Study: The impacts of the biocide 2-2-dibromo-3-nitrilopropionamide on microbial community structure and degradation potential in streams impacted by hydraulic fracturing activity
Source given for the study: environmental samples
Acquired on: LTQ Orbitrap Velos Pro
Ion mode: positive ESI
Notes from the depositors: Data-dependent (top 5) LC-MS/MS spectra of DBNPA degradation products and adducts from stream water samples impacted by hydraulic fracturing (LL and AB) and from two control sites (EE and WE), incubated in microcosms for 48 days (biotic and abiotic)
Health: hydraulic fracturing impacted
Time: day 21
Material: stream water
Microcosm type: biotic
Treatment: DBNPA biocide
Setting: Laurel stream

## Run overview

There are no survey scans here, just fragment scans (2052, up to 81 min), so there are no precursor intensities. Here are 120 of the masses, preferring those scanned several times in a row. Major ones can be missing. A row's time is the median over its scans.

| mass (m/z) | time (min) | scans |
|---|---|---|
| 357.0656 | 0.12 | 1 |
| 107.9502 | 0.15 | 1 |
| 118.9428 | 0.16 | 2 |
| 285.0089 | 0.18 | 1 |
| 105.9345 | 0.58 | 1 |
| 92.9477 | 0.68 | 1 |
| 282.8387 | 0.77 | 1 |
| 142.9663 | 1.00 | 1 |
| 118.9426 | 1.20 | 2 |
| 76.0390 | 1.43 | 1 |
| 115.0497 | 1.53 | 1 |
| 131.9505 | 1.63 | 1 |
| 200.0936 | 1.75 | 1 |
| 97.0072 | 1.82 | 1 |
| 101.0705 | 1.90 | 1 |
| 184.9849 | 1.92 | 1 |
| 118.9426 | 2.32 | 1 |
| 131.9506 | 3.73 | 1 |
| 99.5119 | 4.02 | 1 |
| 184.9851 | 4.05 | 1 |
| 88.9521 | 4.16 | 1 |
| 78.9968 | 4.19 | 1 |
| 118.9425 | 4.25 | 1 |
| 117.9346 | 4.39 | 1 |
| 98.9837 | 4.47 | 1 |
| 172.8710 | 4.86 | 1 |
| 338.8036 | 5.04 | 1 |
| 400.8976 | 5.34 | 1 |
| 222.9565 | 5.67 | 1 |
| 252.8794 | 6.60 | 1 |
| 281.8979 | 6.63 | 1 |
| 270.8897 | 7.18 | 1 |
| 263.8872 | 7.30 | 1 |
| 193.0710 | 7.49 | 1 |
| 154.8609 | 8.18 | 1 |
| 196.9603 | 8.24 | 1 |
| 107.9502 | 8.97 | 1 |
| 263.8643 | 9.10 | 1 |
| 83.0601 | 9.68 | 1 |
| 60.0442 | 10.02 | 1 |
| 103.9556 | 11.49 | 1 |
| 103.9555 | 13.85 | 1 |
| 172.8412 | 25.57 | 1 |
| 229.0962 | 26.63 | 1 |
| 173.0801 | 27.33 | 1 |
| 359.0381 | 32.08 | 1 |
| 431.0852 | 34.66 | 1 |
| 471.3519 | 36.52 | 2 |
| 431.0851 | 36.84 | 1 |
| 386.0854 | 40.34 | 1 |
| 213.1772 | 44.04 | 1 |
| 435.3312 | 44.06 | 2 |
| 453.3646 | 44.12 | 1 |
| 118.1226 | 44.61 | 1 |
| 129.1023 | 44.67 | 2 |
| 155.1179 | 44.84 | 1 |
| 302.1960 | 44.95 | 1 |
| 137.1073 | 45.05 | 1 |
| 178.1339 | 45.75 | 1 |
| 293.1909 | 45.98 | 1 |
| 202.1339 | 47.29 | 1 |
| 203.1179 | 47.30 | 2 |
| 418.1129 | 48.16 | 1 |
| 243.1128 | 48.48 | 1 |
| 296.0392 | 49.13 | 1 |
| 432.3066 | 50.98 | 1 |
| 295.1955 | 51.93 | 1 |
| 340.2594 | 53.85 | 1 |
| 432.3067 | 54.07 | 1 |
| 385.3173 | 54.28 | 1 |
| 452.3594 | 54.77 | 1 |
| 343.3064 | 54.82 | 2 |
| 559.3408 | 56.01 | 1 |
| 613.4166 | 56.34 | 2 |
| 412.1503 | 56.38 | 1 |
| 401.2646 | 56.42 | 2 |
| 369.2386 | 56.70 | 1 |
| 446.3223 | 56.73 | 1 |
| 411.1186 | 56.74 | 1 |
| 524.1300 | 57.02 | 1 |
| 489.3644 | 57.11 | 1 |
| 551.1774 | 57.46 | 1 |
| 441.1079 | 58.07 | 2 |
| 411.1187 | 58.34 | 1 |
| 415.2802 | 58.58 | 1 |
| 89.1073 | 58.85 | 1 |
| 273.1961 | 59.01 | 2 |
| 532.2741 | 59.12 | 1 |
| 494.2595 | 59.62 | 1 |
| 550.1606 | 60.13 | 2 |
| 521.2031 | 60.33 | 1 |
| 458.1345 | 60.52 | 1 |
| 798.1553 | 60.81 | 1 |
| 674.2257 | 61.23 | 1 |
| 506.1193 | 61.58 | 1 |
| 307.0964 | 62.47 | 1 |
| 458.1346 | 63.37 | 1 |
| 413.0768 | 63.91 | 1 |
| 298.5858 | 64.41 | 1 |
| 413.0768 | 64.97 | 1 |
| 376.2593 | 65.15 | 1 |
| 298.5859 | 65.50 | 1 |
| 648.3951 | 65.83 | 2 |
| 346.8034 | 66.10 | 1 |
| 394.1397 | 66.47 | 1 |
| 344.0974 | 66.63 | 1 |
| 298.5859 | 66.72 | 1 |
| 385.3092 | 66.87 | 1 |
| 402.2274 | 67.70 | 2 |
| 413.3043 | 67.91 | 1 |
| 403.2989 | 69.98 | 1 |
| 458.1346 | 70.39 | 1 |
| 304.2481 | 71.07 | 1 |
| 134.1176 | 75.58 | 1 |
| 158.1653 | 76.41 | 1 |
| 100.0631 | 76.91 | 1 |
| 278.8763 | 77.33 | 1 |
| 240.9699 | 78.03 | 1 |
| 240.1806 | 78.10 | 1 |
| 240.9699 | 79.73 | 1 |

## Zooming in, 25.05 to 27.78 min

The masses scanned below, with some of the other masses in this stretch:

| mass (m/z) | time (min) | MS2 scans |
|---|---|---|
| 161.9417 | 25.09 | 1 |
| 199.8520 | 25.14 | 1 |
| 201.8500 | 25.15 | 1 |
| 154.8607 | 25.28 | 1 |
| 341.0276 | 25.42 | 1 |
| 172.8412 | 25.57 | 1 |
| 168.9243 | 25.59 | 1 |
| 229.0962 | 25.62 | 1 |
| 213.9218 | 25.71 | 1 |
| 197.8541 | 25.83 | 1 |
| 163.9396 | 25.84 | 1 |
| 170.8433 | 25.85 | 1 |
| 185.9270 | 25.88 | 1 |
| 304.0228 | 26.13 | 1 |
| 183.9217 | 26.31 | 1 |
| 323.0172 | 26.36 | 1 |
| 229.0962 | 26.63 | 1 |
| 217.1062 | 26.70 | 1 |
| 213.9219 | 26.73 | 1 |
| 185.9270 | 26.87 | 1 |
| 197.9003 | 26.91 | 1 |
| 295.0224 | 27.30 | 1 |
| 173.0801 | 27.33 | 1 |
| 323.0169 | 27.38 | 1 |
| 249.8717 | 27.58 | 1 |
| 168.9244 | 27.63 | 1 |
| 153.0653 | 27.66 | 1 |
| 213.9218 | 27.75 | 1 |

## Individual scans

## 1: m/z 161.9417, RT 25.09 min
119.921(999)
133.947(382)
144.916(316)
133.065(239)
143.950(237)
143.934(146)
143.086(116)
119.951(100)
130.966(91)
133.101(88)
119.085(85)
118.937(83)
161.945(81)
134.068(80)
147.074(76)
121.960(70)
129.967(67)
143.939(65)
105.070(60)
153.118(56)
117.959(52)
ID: Losses from the precursor: NH3 to 144.916, CO to 133.947.

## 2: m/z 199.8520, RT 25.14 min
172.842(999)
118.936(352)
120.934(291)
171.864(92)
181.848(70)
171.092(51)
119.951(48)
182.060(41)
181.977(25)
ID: Losses from the precursor: HCN to 172.842.

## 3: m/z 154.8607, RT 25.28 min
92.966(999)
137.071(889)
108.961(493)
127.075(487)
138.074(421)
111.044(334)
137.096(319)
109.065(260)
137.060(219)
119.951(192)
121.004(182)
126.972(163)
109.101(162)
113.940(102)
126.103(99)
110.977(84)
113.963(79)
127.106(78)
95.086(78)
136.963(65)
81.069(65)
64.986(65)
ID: Unknown.

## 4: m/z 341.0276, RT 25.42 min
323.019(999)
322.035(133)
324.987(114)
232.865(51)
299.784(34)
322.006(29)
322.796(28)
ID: Losses from the precursor: H2O to 323.019. Candidate ion formulas, none certain: C17H14BrN2O+, score 0.78. The first would be C17H13BrN2O as [M+H]+.

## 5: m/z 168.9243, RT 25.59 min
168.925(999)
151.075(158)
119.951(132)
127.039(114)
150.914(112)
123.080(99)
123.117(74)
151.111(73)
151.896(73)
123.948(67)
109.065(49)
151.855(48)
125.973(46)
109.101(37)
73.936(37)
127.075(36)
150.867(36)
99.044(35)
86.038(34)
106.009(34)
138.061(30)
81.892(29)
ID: Losses from the precursor: H2O to 150.914.

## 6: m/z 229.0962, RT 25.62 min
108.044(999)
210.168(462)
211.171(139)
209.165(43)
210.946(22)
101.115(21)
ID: Tentative composition C13H13N2O2+.
Annotated peaks: 108.044 C6H6NO+

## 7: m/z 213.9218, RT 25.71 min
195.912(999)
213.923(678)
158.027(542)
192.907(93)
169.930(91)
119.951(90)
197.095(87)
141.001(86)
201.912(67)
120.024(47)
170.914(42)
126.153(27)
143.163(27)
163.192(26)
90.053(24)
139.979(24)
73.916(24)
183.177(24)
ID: Likely formula C5H2Cl3NO2 ([M+H]+, ion C5H3Cl3NO2+).
Structure candidates for C5H2Cl3NO2 [M+H]+, most likely first: 3,4,5-trichloro-1H-pyrrole-2-carboxylic acid, O=C(O)c1[nH]c(Cl)c(Cl)c1Cl, p=0.29; 1,4,5-trichloropyrrole-2-carboxylic acid, O=C(O)c1cc(Cl)c(Cl)n1Cl, p=0.04; O=C(O)c1c(Cl)[nH]c(Cl)c1Cl (in silico), p=0.03; none of these, p=0.64
Annotated peaks: 213.923 C5H3Cl3NO2+ precursor; 195.912 C5HCl3NO+ (loss of H2O)

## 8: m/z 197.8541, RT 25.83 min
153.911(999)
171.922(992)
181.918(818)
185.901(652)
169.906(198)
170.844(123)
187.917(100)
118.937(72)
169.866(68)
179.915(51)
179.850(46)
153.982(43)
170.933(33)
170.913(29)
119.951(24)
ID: Tentative composition C2H2Br2N+. Some main peaks are unassigned, so the spectrum may be mixed.

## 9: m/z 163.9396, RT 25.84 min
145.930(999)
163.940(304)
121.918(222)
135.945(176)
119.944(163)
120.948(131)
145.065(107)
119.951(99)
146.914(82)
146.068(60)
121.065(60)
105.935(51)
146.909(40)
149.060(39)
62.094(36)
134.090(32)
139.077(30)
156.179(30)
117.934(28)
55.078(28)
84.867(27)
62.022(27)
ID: Likely inorganic or metal-containing ion.

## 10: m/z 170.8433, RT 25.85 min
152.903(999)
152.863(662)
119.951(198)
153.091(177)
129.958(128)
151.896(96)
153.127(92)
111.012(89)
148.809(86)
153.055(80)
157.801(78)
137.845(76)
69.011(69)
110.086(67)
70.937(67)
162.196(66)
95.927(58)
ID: Likely inorganic or metal-containing ion.

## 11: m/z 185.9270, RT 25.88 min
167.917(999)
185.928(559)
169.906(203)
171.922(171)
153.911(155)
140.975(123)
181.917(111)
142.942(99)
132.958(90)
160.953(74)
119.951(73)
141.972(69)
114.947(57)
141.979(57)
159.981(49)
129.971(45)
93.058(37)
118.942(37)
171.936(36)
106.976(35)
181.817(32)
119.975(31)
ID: Likely inorganic or metal-containing ion.

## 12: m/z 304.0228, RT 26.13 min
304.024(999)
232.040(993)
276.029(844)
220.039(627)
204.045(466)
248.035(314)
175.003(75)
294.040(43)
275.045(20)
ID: Likely metal adduct ion.

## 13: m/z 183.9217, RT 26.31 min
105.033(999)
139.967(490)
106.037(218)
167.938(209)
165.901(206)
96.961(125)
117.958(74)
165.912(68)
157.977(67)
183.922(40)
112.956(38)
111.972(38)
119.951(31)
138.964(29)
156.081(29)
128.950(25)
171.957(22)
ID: Likely inorganic or metal-containing ion.

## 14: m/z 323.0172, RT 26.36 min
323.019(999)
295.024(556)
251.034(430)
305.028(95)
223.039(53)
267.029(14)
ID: Losses from the precursor: CO to 295.024. Candidate ion formulas, none certain: C9H11N2O9S+, score 0.22; C11H8N4O6P+, score 0.10.

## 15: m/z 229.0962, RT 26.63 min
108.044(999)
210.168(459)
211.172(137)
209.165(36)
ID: Tentative composition C13H13N2O2+.
Annotated peaks: 108.044 C6H6NO+

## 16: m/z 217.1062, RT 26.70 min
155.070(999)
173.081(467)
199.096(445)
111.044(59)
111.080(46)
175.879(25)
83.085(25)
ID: Tentative composition C10H17O5+. The call may need more than this one scan.
Structure candidates, most likely first: bis(2-hydroxyethyl) hexanedioate, O=C(CCCCC(=O)OCCO)OCCO as [M+H-H2O]+, p=0.10; Lactone G (AA-DEG), O=C1CCCCC(=O)OCCOCCO1 as [M+H]+, p=0.10; 6-[2-(2-hydroxyethoxy)ethoxy]-6-oxohexanoic acid, O=C(O)CCCCC(=O)OCCOCCO as [M+H-H2O]+, p=0.07; none of these, p=0.73
Annotated peaks: 199.096 C10H15O4+ (loss of H2O); 173.081 C8H13O4+ (loss of C2H4O); 155.070 C8H11O3+ (loss of C2H6O2); 111.080 C7H11O+; 111.044 C6H7O2+

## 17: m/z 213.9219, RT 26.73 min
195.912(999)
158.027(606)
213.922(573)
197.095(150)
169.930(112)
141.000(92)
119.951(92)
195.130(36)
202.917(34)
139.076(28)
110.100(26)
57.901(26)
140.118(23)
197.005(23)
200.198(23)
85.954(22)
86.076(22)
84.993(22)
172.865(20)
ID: Likely formula C5H2Cl3NO2 ([M+H]+, ion C5H3Cl3NO2+).
Structure candidates for C5H2Cl3NO2 [M+H]+, most likely first: 3,4,5-trichloro-1H-pyrrole-2-carboxylic acid, O=C(O)c1[nH]c(Cl)c(Cl)c1Cl, p=0.28; 1,4,5-trichloropyrrole-2-carboxylic acid, O=C(O)c1cc(Cl)c(Cl)n1Cl, p=0.04; O=C(O)c1c(Cl)[nH]c(Cl)c1Cl (in silico), p=0.03; none of these, p=0.65
Annotated peaks: 213.922 C5H3Cl3NO2+ precursor; 195.912 C5HCl3NO+ (loss of H2O)

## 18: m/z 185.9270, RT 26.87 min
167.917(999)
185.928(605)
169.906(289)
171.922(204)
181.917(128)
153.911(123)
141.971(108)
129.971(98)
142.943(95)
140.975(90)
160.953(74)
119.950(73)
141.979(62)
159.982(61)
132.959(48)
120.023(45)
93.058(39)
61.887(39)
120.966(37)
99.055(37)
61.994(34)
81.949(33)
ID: Likely inorganic or metal-containing ion.

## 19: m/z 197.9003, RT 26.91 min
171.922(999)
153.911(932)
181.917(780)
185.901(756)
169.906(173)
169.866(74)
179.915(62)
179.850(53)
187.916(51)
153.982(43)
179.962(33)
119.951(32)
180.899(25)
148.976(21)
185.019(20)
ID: Likely inorganic or metal-containing ion.

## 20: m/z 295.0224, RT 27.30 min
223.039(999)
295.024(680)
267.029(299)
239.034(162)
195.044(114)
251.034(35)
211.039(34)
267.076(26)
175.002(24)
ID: Likely formula C16H6O6 ([M+H]+, ion C16H7O6+).
Structure candidates for C16H6O6 [M+H]+, most likely first: BPDA, O=C1OC(=O)c2cc(-c3ccc4c(c3)C(=O)OC4=O)ccc21, p=0.07; 8-phenylfuro[3,4-f][2]benzofuran-1,3,5,7-tetrone, O=c1oc(=O)c2c(-c3ccccc3)c3c(=O)oc(=O)c3cc12, p=0.04; O=C1OC(=O)c2cccc3c2c(=O)oc(=O)c2c1cccc23, p=0.04; 4-phenylfuro[3,4-e][2]benzofuran-1,3,6,8-tetrone, O=c1oc(=O)c2c1cc(-c1ccccc1)c1c(=O)oc(=O)c12, p=0.04; none of these, p=0.81
Annotated peaks: 295.024 C16H7O6+ precursor; 195.044 C13H7O2+ (loss of C3O4)

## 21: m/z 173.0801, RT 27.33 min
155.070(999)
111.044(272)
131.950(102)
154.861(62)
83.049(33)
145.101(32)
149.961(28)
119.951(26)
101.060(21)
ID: Likely formula C8H12O4 ([M+H]+, ion C8H13O4+).
Annotated peaks: 155.070 C8H11O3+ (loss of H2O); 111.044 C6H7O2+ (loss of C2H6O2)

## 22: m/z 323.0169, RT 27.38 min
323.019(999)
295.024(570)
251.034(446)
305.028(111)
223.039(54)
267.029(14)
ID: Candidate ion formulas, none certain: C11H8N4O6P+, score 0.14; C9H11N2O9S+, score 0.09.

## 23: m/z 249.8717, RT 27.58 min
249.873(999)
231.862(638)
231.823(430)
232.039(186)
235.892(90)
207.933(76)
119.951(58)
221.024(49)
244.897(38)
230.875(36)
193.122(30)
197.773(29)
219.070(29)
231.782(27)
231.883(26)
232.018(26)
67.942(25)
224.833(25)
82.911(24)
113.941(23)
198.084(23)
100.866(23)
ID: Likely inorganic or metal-containing ion.

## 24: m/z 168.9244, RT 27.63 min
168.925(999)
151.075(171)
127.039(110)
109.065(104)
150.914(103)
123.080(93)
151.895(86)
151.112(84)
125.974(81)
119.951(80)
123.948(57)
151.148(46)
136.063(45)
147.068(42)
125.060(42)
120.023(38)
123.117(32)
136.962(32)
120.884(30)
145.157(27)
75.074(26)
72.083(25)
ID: Losses from the precursor: H2O to 150.914.

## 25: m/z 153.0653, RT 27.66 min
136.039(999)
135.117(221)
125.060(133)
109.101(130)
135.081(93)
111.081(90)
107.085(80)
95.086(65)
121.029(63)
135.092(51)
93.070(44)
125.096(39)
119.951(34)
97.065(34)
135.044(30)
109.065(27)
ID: Likely formula C7H8N2O2 ([M+H]+, ion C7H9N2O2+).
Structure candidates for C7H8N2O2 [M+H]+, most likely first: N1-Methyl-4-pyridone-3-carboxamide, Cn1ccc(=O)c(C(N)=O)c1, p=0.12; 2-aminooxybenzamide, NOc1ccccc1C(N)=O, p=0.12; 2-hydroxybenzohydrazide, NNC(=O)c1ccccc1O, p=0.05; 1,3-benzodioxole-2,2-diamine, NC1(N)Oc2ccccc2O1, p=0.05; none of these, p=0.66
Annotated peaks: 136.039 C7H6NO2+ (loss of NH3)

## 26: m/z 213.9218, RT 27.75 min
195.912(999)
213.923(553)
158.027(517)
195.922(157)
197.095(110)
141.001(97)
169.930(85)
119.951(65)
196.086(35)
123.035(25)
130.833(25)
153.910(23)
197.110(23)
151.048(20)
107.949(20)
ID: Likely formula C5H2Cl3NO2 ([M+H]+, ion C5H3Cl3NO2+).
Structure candidates for C5H2Cl3NO2 [M+H]+, most likely first: 3,4,5-trichloro-1H-pyrrole-2-carboxylic acid, O=C(O)c1[nH]c(Cl)c(Cl)c1Cl, p=0.28; 1,4,5-trichloropyrrole-2-carboxylic acid, O=C(O)c1cc(Cl)c(Cl)n1Cl, p=0.04; O=C(O)c1c(Cl)[nH]c(Cl)c1Cl (in silico), p=0.03; none of these, p=0.65
Annotated peaks: 213.923 C5H3Cl3NO2+ precursor; 195.912 C5HCl3NO+ (loss of H2O)

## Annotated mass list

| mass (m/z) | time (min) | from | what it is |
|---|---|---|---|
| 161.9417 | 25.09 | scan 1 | unknown |
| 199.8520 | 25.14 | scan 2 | unknown |
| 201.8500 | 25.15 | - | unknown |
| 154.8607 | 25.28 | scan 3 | unknown |
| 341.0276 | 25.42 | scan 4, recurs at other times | unknown (perhaps background, or a peak's tail) |
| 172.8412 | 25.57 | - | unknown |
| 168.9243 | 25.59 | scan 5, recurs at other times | unknown (perhaps background, or a peak's tail) |
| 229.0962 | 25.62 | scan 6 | tentatively C13H13N2O2+ |
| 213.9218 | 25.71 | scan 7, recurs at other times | probably C5H2Cl3NO2 [M+H]+ (perhaps background, or a peak's tail) |
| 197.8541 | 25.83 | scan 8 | tentatively C2H2Br2N+ (the spectrum may be mixed) |
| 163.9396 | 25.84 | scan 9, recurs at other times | probably an inorganic or metal-containing ion (perhaps background, or a peak's tail) |
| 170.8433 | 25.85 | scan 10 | probably an inorganic or metal-containing ion |
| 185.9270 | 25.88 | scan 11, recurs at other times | probably an inorganic or metal-containing ion (perhaps background, or a peak's tail) |
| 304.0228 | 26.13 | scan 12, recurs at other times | probably a metal adduct ion (perhaps background, or a peak's tail) |
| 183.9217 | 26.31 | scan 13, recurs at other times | probably an inorganic or metal-containing ion (perhaps background, or a peak's tail) |
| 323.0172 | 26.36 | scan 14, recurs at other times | unknown (perhaps background, or a peak's tail) |
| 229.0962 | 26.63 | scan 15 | tentatively C13H13N2O2+ |
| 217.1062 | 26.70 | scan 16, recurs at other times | tentatively C10H17O5+ (perhaps background, or a peak's tail) |
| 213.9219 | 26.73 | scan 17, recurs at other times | probably C5H2Cl3NO2 [M+H]+ (perhaps background, or a peak's tail) |
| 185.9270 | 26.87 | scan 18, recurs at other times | probably an inorganic or metal-containing ion (perhaps background, or a peak's tail) |
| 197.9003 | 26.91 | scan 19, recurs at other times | probably an inorganic or metal-containing ion (perhaps background, or a peak's tail) |
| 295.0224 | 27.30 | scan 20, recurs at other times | probably C16H6O6 [M+H]+ (perhaps background, or a peak's tail) |
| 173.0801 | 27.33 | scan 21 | probably C8H12O4 [M+H]+ |
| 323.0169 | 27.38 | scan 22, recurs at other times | unknown (perhaps background, or a peak's tail) |
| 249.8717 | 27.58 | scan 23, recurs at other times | probably an inorganic or metal-containing ion (perhaps background, or a peak's tail) |
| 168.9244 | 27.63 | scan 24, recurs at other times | unknown (perhaps background, or a peak's tail) |
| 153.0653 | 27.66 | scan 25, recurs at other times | probably C7H8N2O2 [M+H]+ (perhaps background, or a peak's tail) |
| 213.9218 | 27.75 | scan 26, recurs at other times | probably C5H2Cl3NO2 [M+H]+ (perhaps background, or a peak's tail) |